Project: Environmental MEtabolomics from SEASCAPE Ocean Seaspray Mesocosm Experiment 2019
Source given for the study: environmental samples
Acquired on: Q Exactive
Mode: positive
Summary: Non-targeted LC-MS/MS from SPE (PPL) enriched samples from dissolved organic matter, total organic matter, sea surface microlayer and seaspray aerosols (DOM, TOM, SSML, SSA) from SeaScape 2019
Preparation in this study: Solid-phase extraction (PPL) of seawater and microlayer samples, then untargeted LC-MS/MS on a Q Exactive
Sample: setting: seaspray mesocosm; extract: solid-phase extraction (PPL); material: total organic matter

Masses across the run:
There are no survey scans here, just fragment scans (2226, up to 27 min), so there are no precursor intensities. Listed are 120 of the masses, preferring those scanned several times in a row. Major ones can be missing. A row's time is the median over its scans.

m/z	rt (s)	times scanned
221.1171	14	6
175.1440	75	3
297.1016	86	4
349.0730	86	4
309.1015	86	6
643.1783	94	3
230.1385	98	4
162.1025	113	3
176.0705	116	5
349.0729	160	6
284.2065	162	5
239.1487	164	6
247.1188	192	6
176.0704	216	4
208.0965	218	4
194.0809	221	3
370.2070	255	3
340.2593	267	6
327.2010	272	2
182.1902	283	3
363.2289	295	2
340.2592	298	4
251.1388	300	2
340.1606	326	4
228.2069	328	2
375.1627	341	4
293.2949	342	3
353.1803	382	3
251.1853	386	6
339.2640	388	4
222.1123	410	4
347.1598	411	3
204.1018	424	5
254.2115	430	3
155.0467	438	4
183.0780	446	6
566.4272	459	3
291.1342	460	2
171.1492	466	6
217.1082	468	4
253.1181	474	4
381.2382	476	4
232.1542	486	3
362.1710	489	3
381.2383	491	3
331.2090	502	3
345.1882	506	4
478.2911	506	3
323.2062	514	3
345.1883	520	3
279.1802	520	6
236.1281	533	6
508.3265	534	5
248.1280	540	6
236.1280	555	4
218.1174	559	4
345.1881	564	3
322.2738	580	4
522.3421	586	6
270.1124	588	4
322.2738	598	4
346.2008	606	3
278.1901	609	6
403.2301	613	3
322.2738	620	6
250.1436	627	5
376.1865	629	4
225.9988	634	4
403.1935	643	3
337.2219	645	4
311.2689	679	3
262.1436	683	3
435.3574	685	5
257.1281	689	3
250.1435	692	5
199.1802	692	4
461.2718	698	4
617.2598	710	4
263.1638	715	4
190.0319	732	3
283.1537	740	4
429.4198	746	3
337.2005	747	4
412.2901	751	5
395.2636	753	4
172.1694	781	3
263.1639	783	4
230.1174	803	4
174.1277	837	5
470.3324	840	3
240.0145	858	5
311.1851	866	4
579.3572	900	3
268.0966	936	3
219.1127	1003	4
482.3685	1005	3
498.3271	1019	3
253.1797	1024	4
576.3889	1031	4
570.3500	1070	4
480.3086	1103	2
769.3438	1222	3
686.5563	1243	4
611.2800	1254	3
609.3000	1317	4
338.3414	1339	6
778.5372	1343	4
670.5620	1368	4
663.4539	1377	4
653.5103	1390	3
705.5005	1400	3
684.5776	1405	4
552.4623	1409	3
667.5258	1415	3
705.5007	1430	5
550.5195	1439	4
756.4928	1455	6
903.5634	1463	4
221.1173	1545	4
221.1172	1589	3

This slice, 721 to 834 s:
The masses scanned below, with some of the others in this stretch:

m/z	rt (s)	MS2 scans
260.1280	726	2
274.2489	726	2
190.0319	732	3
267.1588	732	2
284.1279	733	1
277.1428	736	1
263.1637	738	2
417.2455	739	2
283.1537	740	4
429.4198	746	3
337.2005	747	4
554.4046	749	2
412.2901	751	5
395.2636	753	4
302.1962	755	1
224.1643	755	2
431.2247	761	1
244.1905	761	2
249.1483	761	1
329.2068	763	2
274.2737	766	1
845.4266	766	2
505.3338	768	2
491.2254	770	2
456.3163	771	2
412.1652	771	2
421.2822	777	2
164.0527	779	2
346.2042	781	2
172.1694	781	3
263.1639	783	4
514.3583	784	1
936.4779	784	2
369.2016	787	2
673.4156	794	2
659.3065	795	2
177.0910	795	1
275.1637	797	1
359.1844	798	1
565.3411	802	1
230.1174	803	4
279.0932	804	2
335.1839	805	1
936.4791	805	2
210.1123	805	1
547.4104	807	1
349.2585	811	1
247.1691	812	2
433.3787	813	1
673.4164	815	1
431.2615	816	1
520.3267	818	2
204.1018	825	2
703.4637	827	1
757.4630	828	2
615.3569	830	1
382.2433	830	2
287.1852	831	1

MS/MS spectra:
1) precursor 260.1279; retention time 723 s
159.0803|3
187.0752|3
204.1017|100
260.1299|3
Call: C15H18NO3+; most likely C15H17NO3 as [M+H]+. No structure assigned.

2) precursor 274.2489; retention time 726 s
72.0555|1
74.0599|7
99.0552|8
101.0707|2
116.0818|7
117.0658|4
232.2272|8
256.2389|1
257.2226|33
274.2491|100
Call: C14H32N3O2+; most likely C14H31N3O2 as [M+H]+. No structure assigned.
Candidates for C14H31N3O2 [M+H]+, with the chance of each: 2-(3-decoxy-2-hydroxypropyl)guanidine, CCCCCCCCCCOCC(O)CN=C(N)N: 0.48; not listed: 0.52

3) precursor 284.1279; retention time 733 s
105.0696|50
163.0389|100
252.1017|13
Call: C17H18NO3+; most likely C17H17NO3 as [M+H]+. No structure assigned. Class: Benzene and substituted derivatives.
Candidates for C17H17NO3 [M+H]+, with the chance of each: methyl 2-(2-phenylethylcarbamoyl)benzoate, COC(=O)c1ccccc1C(=O)NCCc1ccccc1: 0.30; 3-(3,4-dihydroxyphenyl)-N-(2-phenylethyl)prop-2-enamide, O=C(C=Cc1ccc(O)c(O)c1)NCCc1ccccc1: 0.04; methyl 4-(2-phenylethylcarbamoyl)benzoate, COC(=O)c1ccc(C(=O)NCCc2ccccc2)cc1: 0.04; not listed: 0.62

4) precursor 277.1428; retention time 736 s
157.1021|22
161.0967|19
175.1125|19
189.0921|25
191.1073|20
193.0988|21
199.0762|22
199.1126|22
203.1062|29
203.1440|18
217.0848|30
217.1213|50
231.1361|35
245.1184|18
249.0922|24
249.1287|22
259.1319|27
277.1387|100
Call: Mass differences fit H2O to 259.1319, CH2O2 to 231.1361, C2H4O2 to 217.1213. The ion is C16H21O4+.

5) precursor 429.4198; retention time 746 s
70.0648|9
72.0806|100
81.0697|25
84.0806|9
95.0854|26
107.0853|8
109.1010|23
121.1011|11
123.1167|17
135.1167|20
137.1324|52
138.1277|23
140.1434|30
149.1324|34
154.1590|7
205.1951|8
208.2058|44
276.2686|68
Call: C29H53N2+; most likely C29H52N2 as [M+H]+. No structure assigned.
Candidates for C29H52N2 [M+H]+, with the chance of each: CC(C)=CCCC(C)=CCCC(C)=CCNCCCCNCC=C(C)CCC=C(C)C (in silico): 0.12; CC(C)=CCNCCCCN(CC=C(C)C)CC1C(C)=CCC2C(C)(C)CCCC12C: 0.09; not listed: 0.79

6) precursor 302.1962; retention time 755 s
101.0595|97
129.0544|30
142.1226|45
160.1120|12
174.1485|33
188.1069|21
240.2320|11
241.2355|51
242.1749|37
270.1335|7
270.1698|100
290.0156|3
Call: C15H28NO5+; most likely C15H27NO5 as [M+H]+. No structure assigned.

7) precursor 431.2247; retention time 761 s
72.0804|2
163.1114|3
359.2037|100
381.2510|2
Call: Formula: undetermined. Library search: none.

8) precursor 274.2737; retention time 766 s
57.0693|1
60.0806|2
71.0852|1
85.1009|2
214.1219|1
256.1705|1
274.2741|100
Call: Tentatively (3-decoxy-2-hydroxypropyl)-trimethylazanium, CCCCCCCCCCOCC(O)C[N+](C)(C)C or a related isomer (C16H36NO2, [M]+).

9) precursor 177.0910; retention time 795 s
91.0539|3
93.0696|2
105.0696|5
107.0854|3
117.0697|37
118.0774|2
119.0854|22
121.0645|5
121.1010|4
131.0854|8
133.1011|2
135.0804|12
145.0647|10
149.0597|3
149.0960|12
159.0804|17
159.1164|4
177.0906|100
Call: The ion is C11H13O2+.

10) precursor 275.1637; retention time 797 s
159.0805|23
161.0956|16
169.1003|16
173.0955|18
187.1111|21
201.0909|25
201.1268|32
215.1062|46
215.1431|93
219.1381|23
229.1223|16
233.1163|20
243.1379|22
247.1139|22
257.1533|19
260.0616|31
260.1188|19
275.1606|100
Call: The ion is C17H23O3+.

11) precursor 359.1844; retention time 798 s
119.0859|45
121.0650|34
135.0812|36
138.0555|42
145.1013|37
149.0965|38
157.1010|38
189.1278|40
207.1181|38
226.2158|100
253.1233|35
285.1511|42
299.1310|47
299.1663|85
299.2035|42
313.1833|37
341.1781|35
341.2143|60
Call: Best ion formula, uncertain: C21H27O5+.

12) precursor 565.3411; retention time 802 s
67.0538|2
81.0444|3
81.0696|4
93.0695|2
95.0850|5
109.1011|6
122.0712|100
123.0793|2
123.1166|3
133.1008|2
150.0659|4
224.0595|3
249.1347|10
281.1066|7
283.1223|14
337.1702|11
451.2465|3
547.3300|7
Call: By mass alone: 122.0712 C6H8N3+, 109.1011 C8H13+, 95.0850 C7H11+. Formula: undetermined. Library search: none.

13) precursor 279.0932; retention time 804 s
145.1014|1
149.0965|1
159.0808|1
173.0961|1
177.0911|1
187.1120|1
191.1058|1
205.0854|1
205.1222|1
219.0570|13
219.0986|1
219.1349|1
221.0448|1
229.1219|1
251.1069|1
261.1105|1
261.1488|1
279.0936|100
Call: The ion is C18H16OP+.

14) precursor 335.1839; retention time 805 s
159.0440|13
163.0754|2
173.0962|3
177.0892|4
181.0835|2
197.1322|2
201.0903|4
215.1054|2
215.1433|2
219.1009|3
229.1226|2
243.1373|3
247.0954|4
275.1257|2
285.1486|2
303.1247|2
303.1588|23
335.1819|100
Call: Mass differences fit CH4O to 303.1588. Formula: undetermined. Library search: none.

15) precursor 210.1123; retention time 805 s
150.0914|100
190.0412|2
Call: Mass differences fit C2H4O2 to 150.0914. C11H16NO3+; most likely C11H15NO3 as [M+H]+. No structure assigned.

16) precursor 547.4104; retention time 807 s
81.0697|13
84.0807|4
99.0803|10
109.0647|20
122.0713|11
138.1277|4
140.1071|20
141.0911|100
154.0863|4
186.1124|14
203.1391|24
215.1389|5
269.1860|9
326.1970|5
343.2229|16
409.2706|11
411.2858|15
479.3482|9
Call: C32H55N2O5+; most likely C32H54N2O5 as [M+H]+. No structure assigned.

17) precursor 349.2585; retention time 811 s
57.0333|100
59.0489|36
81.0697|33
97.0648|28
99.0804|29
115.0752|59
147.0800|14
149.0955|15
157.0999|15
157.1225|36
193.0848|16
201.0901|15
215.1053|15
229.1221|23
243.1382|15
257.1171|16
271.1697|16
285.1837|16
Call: The ion is C18H37O6+.

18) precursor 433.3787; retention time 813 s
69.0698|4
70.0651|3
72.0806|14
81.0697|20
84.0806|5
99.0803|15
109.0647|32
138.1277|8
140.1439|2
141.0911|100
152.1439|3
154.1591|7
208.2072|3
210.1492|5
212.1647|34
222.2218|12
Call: Best ion formula, uncertain: C27H49N2O2+.

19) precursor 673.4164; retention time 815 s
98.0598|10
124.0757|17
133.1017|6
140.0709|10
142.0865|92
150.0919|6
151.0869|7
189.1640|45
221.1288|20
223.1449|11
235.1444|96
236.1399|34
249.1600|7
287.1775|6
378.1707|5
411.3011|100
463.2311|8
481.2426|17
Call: Best ion formula, uncertain: C36H57N4O8+.

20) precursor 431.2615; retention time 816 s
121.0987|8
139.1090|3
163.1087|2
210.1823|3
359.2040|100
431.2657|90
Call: Ranked ion formulas (unconfirmed): C20H40NaO8+, score 0.66. If right, neutral C20H40O8, [M+Na]+. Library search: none.

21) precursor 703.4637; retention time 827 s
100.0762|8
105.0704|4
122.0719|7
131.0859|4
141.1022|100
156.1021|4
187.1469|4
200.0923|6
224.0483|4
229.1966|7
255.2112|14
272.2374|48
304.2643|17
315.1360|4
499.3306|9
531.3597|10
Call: By mass alone: 141.1022 C7H13N2O+, 100.0762 C5H10NO+. Formula: undetermined. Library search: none.

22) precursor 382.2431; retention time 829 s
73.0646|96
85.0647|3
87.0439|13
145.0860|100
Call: By mass alone: 145.0860 C7H13O3+, 87.0439 C4H7O2+, 73.0646 C4H9O+. Ranked ion formulas (unconfirmed): C17H36NO8+, score 0.85. If right, neutral C17H32O8, [M+NH4]+. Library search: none.

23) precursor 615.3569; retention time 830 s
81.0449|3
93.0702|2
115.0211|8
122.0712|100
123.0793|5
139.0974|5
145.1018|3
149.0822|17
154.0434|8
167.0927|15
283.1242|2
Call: By mass alone: 167.0927 C7H11N4O+, 149.0822 C7H9N4+, 139.0974 C6H11N4+, 122.0712 C6H8N3+. Formula: undetermined. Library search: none.

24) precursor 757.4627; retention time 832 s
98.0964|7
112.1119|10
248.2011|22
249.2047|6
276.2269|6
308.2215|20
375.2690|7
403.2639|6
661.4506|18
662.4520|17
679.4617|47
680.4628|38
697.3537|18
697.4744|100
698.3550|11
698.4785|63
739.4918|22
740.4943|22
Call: Best ion formula, uncertain: C42H65N2O10+. A better scan would help confirm this.

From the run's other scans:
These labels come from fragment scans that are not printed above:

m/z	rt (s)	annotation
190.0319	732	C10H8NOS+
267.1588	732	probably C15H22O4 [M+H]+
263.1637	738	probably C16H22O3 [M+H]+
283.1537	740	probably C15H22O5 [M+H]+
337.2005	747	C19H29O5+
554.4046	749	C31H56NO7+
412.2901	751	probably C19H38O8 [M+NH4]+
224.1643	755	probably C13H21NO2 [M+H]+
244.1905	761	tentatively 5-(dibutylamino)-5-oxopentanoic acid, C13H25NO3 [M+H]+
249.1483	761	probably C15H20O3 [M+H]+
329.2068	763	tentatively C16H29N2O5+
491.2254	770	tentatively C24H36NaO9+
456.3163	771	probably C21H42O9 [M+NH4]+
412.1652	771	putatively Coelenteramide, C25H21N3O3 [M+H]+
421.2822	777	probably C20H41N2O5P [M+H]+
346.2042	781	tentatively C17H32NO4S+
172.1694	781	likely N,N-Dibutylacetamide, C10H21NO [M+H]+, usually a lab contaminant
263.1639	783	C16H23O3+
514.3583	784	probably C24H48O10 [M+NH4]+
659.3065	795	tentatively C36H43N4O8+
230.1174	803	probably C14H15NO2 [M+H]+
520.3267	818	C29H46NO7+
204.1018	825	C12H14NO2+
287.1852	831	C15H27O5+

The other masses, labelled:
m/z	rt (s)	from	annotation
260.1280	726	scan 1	probably C15H17NO3 [M+H]+
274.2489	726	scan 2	probably C14H31N3O2 [M+H]+
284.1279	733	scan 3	probably C17H17NO3 [M+H]+
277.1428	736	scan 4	probably C16H21O4+
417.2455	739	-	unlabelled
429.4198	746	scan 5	probably C29H52N2 [M+H]+
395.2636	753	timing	probably [M+H]+ of the molecule that gives 412.2901 (C19H38O8)
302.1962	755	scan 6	probably C15H27NO5 [M+H]+
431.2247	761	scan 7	unlabelled
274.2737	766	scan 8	tentatively (3-decoxy-2-hydroxypropyl)-trimethylazanium or an isomer, C16H36NO2 [M]+, usually a lab contaminant
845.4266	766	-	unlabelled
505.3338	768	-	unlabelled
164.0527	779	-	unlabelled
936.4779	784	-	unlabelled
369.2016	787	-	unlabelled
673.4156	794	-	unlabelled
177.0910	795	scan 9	C11H13O2+
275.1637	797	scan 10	C17H23O3+
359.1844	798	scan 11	tentatively C21H27O5+
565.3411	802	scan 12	unlabelled
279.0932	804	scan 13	probably C18H16OP+
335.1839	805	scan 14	unlabelled
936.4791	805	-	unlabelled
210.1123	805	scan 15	probably C11H15NO3 [M+H]+
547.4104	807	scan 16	probably C32H54N2O5 [M+H]+
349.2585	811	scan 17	C18H37O6+
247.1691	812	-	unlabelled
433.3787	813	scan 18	tentatively C27H49N2O2+
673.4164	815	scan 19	tentatively C36H57N4O8+
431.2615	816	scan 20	unlabelled
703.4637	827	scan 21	unlabelled
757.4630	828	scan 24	tentatively C42H65N2O10+
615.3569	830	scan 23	unlabelled
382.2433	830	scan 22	unlabelled

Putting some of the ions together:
- At 751 s, 2 masses probably come from one molecule, C19H38O8: 412.2901 [M+NH4]+ and 395.2636 [M+H]+.